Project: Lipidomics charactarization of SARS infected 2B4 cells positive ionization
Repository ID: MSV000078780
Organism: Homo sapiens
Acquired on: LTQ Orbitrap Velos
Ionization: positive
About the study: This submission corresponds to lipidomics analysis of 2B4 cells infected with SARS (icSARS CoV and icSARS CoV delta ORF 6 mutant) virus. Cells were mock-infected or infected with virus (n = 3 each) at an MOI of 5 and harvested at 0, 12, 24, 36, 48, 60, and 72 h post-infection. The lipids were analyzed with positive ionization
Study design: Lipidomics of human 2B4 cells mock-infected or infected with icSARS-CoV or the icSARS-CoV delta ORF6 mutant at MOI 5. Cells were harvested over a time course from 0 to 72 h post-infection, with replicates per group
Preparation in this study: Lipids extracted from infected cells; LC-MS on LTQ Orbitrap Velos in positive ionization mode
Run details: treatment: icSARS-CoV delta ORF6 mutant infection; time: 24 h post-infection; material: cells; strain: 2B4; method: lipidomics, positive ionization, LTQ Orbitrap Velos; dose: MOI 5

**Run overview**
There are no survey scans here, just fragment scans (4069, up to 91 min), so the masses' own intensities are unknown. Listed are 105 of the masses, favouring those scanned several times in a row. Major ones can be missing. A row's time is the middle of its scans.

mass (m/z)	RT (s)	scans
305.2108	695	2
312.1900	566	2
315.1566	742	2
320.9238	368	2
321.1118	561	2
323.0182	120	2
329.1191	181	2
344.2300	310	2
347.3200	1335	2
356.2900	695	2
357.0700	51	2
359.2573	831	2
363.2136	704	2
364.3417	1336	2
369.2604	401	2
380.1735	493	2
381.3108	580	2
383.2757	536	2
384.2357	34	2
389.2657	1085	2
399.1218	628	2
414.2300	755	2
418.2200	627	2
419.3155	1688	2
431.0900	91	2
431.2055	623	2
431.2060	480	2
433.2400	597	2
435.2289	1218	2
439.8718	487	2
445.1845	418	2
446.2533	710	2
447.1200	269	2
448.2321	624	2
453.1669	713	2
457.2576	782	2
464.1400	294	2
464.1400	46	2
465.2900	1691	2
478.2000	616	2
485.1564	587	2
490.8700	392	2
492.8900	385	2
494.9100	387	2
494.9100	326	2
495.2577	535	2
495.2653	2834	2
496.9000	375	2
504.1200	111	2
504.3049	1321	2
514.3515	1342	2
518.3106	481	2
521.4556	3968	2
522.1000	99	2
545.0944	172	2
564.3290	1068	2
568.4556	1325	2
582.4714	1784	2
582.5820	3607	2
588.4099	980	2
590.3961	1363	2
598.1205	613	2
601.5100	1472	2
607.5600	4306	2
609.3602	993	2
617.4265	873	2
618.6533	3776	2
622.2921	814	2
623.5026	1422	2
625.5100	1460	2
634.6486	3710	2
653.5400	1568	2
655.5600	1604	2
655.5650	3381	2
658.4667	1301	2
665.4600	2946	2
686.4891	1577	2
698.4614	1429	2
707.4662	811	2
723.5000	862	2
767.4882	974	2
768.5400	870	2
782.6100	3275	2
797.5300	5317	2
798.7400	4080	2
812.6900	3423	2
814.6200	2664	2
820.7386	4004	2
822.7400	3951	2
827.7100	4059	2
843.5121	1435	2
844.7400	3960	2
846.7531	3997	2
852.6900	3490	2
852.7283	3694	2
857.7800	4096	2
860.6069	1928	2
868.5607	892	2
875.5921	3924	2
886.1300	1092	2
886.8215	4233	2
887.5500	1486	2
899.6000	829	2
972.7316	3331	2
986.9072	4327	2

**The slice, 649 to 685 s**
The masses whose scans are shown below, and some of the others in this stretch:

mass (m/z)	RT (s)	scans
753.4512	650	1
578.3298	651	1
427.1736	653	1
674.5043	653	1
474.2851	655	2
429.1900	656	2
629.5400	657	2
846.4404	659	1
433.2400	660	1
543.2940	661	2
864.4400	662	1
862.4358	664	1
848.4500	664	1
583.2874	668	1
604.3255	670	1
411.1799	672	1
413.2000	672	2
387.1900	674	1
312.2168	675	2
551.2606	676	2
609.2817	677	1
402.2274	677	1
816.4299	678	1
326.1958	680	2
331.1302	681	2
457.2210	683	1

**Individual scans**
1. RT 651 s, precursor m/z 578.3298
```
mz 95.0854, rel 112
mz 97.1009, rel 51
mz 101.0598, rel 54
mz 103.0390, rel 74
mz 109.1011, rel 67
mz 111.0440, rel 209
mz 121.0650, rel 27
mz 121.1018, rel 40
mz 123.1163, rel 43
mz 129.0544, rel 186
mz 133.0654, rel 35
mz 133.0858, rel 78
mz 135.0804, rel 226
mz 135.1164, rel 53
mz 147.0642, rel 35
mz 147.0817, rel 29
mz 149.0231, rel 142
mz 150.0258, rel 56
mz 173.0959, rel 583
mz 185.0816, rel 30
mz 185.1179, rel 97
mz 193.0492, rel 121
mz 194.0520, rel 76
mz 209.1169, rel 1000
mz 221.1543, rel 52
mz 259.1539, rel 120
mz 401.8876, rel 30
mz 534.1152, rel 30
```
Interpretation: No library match. Tentative formulas, best first: C31H48NO9+ 0.14. Small ions: 135.1164 C10H15+, 135.0804 C9H11O+, 133.0858 C6H13O3+, 129.0544 C6H9O3+, 111.0440 C6H7O2+, 109.1011 C8H13+, 103.0390 C4H7O3+, 101.0598 C5H9O2+, 97.1009 C7H13+, 95.0854 C7H11+.

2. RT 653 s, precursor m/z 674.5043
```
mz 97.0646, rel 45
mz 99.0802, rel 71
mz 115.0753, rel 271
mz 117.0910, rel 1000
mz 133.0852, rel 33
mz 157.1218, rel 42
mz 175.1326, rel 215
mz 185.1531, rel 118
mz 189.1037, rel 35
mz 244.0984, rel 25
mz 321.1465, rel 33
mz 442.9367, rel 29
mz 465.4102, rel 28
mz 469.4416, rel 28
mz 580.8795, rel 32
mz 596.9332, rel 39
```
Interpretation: Tentatively PPG (11), CC(O)COC(C)COC(C)COC(C)COC(C)COC(C)COC(C)COC(C)COC(C)COC(C)COC(C)CO (C33H68O12, [M+NH4]+).
Ranked candidates for C33H68O12 [M+NH4]+: PPG (11), CC(O)COC(C)COC(C)COC(C)COC(C)COC(C)COC(C)COC(C)COC(C)COC(C)COC(C)CO, p=68% | something else, p=32%
Peaks: 97.0646: C6H9O+ | 99.0802: C6H11O+ | 115.0753: C6H11O2+ | 117.0910: C6H13O2+ | 157.1218: C9H17O2+ | 175.1326: C9H19O3+ | 185.1531: C11H21O2+

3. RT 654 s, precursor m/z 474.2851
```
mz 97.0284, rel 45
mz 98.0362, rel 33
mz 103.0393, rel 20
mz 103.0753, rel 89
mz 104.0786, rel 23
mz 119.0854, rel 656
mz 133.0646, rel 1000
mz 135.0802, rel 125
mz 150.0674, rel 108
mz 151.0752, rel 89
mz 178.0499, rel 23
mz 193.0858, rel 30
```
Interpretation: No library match. Tentative formulas, best first: C27H40NO6+ 0.49. Small ions: 135.0802 C9H11O+, 119.0854 C9H11+, 103.0753 C5H11O2+.

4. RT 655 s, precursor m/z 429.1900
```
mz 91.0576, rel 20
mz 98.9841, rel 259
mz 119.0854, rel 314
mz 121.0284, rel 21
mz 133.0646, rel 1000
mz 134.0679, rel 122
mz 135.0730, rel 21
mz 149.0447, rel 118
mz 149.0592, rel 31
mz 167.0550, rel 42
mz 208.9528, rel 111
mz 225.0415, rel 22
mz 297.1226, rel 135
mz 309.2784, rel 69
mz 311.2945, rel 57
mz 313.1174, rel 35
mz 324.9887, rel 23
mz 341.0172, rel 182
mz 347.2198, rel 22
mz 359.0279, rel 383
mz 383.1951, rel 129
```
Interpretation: Likely metal adduct ion.

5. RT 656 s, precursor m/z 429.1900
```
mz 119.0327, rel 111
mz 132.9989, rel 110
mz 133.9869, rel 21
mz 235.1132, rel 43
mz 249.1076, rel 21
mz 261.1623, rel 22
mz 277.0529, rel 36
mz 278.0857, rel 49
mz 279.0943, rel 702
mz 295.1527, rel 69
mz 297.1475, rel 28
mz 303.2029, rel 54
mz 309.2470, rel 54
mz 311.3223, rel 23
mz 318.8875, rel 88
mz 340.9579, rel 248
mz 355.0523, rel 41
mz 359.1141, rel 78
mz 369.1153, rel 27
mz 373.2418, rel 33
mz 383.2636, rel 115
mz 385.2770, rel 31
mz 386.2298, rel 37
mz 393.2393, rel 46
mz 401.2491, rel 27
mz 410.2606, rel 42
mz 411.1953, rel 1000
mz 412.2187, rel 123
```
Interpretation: Ion formula probably C24H29O7+. This scan alone may not settle the call. Much of the strong signal is not assigned to this ion.

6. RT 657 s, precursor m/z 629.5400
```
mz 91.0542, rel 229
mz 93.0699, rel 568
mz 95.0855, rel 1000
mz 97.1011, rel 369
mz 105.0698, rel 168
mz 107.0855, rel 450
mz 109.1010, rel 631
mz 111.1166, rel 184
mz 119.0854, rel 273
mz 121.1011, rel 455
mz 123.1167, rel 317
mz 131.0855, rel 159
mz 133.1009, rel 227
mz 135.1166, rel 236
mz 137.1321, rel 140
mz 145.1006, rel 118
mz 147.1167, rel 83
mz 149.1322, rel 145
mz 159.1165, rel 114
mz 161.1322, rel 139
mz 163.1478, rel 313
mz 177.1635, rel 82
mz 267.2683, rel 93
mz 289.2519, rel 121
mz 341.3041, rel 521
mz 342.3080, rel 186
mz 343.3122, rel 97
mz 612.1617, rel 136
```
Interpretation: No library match. No confident formula. Small ions: 163.1478 C12H19+, 161.1322 C12H17+, 159.1165 C12H15+, 149.1322 C11H17+, 147.1167 C11H15+, 145.1006 C11H13+, 137.1321 C10H17+, 135.1166 C10H15+, 133.1009 C10H13+, 131.0855 C10H11+, 123.1167 C9H15+, 121.1011 C9H13+, 119.0854 C9H11+, 111.1166 C8H15+, 109.1010 C8H13+, 107.0855 C8H11+, 105.0698 C8H9+, 97.1011 C7H13+, 95.0855 C7H11+, 93.0699 C7H9+, 91.0542 C7H7+. Often a marker: 91.0542 (benzyl or tropylium); isomers are possible.

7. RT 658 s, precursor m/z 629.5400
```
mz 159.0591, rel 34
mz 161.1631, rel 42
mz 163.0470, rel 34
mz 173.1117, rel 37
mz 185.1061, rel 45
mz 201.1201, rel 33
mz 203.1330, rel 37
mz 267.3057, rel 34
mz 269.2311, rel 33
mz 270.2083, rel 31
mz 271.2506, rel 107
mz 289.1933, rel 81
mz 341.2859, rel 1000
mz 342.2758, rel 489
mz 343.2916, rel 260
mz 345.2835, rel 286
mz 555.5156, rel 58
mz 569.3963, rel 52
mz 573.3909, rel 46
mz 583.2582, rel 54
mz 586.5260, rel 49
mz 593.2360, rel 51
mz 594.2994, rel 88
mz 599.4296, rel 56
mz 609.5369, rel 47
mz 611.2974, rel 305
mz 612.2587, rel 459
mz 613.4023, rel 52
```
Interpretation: Ion formula probably C41H71O4+. The selected precursor is its M+2 isotope peak.

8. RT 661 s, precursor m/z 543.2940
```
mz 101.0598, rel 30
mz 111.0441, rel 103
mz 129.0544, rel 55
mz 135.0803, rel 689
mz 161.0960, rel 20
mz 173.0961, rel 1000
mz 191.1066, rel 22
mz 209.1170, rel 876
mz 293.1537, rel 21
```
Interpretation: Ion formula probably C31H43O8+.
Peaks: 111.0441: C6H7O2+ | 129.0544: C6H9O3+ | 135.0803: C9H11O+ | 173.0961: C12H13O+ | 209.1170: C12H17O3+

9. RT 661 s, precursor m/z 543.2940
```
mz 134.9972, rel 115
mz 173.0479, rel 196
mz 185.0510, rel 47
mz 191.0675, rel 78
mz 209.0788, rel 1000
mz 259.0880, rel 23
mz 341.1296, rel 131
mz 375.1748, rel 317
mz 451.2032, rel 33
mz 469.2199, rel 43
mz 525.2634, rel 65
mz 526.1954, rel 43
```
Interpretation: Ion formula probably C31H43O8+. This scan alone may not settle the call.

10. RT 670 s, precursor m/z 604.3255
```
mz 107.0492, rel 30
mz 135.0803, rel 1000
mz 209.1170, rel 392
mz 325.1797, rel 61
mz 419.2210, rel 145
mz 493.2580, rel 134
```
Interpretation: Likely CC(C)(c1ccc(O)cc1)c1ccc(OCC(O)COc2ccc(C(C)(C)c3ccc(OCC(O)CO)cc3)cc2)cc1 (C36H42O7, [M+NH4]+).
Ranked candidates for C36H42O7 [M+NH4]+: CC(C)(c1ccc(O)cc1)c1ccc(OCC(O)COc2ccc(C(C)(C)c3ccc(OCC(O)CO)cc3)cc2)cc1, p=75% | CC(C)(c1ccc(OCC(O)CO)cc1)c1ccc(Oc2ccc(C(C)(C)c3ccc(OCC(O)CO)cc3)cc2)cc1, p=4% | something else, p=21%
Peaks: 135.0803: C9H11O+ from *C(C)(C)c1ccc(O)cc1 | 209.1170: C12H17O3+ from *C(C)(C)c1ccc(OCC(O)CO)cc1 | 325.1797: C21H25O3+ | 419.2210: C27H31O4+ | 493.2580: C30H37O6+

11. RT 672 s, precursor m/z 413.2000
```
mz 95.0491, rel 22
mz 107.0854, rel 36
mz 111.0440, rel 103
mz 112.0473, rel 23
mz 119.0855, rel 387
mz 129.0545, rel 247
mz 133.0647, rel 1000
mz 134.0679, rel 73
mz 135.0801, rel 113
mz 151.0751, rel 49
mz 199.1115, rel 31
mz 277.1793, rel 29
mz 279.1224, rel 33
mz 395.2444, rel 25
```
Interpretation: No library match. Tentative formulas, best first: C17H33O11+ 0.30. Small ions: 135.0801 C9H11O+, 129.0545 C6H9O3+, 119.0855 C9H11+, 111.0440 C6H7O2+.

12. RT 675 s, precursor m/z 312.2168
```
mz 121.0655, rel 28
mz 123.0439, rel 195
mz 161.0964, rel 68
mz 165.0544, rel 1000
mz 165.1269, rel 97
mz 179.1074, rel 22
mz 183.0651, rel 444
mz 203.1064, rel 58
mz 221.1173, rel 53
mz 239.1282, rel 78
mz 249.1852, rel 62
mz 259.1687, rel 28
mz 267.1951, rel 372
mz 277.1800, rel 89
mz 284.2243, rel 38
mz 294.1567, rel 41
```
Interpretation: Likely formula C17H26O4 ([M+NH4]+, ion C17H30NO4+).
Peaks: 123.0439: C7H7O2+ | 161.0964: C11H13O+ | 165.0544: C9H9O3+ | 165.1269: C11H17O+ | 183.0651: C9H11O4+ | 239.1282: C13H19O4+ | 249.1852: C16H25O2+ | 267.1951: C16H27O3+ | 277.1800: C17H25O3+

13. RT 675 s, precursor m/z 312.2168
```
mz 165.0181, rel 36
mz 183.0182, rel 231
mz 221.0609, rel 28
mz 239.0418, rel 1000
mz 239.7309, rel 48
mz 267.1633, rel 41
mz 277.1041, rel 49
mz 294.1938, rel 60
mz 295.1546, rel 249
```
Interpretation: Ion formula C17H30NO4+; adduct and structure open. This scan alone may not settle the call. Much of the strong signal is not assigned to this ion.

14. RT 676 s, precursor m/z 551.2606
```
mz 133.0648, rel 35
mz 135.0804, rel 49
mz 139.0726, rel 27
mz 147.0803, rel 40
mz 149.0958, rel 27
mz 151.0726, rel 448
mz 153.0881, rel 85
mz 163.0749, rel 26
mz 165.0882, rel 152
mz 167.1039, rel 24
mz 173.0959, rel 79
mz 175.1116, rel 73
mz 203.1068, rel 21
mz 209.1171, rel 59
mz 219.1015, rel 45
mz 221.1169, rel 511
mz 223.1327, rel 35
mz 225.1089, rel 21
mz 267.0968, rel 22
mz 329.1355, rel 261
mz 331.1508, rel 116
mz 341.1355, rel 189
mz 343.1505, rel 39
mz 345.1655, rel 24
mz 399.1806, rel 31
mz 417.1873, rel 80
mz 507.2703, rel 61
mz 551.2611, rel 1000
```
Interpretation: Ion formula probably C30H40NaO8+. This scan alone may not settle the call.
Peaks: 133.0648: C9H9O+ | 135.0804: C9H11O+ | 139.0726: C6H12NaO2+ | 147.0803: C10H11O+ | 149.0958: C10H13O+ | 151.0726: C7H12NaO2+ | 153.0881: C7H14NaO2+ | 163.0749: C10H11O2+ | 165.0882: C8H14NaO2+ | 167.1039: C8H16NaO2+ | 173.0959: C12H13O+ | 175.1116: C12H15O+ | 203.1068: C13H15O2+ | 209.1171: C12H17O3+ | 219.1015: C13H15O3+ | 221.1169: C13H17O3+ | 223.1327: C13H19O3+ | 225.1089: C10H18NaO4+ | 329.1355: C17H22NaO5+ | 331.1508: C17H24NaO5+ | 341.1355: C18H22NaO5+ | 343.1505: C18H24NaO5+ | 399.1806: C23H27O6+ | 417.1873: C21H30NaO7+ | 507.2703: C29H40NaO6+ | 551.2611: C30H40NaO8+ (precursor)

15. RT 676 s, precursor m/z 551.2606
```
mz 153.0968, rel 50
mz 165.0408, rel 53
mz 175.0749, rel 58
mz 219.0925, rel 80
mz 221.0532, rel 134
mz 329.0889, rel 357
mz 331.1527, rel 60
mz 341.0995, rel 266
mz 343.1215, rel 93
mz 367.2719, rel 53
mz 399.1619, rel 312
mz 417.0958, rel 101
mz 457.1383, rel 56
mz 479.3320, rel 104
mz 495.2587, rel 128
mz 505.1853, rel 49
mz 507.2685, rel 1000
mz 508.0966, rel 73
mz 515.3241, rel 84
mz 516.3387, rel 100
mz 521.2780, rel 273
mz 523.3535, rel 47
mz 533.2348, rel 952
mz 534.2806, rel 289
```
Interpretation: Ion formula probably C30H40NaO8+. This scan alone may not settle the call.

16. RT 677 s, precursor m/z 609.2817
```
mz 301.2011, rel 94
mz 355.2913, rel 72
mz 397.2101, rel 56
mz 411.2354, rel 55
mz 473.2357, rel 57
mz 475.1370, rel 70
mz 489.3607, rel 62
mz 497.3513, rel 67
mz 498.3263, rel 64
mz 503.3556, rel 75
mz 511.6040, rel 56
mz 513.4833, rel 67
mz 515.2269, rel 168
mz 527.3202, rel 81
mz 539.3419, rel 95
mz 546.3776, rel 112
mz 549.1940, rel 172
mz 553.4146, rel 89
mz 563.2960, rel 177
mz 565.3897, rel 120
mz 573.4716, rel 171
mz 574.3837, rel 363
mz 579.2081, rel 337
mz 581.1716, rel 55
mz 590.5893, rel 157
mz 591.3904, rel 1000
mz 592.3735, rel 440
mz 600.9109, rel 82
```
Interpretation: Ion formula probably C36H42NaO7+. Another ion of the same compound would help confirm this.

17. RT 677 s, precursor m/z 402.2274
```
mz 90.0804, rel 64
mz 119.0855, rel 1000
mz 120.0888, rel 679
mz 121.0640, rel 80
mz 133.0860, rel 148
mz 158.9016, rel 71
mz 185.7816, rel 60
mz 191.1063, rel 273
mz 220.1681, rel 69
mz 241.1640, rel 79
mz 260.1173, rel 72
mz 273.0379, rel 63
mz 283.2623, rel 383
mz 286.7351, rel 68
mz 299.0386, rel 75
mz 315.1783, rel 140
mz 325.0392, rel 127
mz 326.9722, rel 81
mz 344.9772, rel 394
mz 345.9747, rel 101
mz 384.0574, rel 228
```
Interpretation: Likely formula C23H28O5 ([M+NH4]+, ion C23H32NO5+).

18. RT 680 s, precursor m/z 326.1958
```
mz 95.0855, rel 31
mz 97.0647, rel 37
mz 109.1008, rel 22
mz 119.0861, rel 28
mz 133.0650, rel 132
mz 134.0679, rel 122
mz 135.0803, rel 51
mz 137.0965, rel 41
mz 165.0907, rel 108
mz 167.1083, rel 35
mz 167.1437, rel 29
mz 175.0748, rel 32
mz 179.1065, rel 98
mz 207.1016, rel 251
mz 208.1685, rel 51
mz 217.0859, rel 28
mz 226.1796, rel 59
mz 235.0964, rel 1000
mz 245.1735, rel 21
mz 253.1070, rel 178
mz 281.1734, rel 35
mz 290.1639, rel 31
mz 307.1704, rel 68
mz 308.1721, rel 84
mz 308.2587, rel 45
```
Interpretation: Ion formula C17H28NO5+; adduct and structure open. This scan alone may not settle the call.

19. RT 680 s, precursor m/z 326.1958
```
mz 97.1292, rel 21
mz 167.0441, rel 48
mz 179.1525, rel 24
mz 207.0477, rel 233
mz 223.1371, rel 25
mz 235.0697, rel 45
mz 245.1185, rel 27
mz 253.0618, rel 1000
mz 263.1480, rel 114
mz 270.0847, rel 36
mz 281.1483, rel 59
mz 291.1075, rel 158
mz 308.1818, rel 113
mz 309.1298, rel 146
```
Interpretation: Ion formula C17H28NO5+; adduct and structure open. This scan alone may not settle the call. Much of the strong signal is not assigned to this ion.

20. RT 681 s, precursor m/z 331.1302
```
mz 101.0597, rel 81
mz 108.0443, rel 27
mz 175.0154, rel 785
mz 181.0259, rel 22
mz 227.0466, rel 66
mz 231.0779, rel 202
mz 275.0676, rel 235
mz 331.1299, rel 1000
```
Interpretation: Ion formula probably C15H24O6P+.
Ranked candidates for C15H23O6P [M+H]+: CCCCOP(=O)(OCC1(CO)COC1)Oc1ccccc1 (in silico), p=15% | something else, p=85%
Peaks: 101.0597: C5H9O2+ | 175.0154: C6H8O4P+ | 227.0466: C10H12O4P+ | 231.0779: C10H16O4P+ | 275.0676: C11H16O6P+ | 331.1299: C15H24O6P+ (precursor)

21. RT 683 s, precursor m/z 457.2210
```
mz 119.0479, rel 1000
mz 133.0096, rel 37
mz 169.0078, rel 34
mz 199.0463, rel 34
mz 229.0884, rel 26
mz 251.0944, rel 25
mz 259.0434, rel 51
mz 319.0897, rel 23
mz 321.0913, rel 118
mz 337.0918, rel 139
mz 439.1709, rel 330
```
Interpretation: Ion formula probably C26H33O7+. Another ion of the same compound would help confirm this.

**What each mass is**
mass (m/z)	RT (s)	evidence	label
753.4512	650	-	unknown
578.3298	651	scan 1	unknown
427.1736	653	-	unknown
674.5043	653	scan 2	tentatively PPG (11), C33H68O12 [M+NH4]+, usually a lab contaminant
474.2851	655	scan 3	unknown
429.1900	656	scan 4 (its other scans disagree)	probably a metal adduct ion
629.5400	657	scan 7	perhaps an isotope peak of C41H71O4+
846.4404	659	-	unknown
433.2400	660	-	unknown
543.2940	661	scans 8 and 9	tentatively C31H43O8+
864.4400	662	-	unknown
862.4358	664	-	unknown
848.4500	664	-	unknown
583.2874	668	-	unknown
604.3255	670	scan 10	likely CC(C)(c1ccc(O)cc1)c1ccc(OCC(O)COc2ccc(C(C)(C)c3ccc(OCC(O)CO)cc3)cc2)cc1, C36H42O7 [M+NH4]+, usually a lab contaminant
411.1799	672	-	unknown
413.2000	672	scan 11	unknown
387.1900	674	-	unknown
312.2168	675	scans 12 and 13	probably C17H26O4 [M+NH4]+
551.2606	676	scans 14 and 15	tentatively C30H40NaO8+
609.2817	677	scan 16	tentatively C36H42NaO7+
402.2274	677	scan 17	probably C23H28O5 [M+NH4]+
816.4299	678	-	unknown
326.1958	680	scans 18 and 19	probably C17H28NO5+
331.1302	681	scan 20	tentatively C15H24O6P+
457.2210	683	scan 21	tentatively C26H33O7+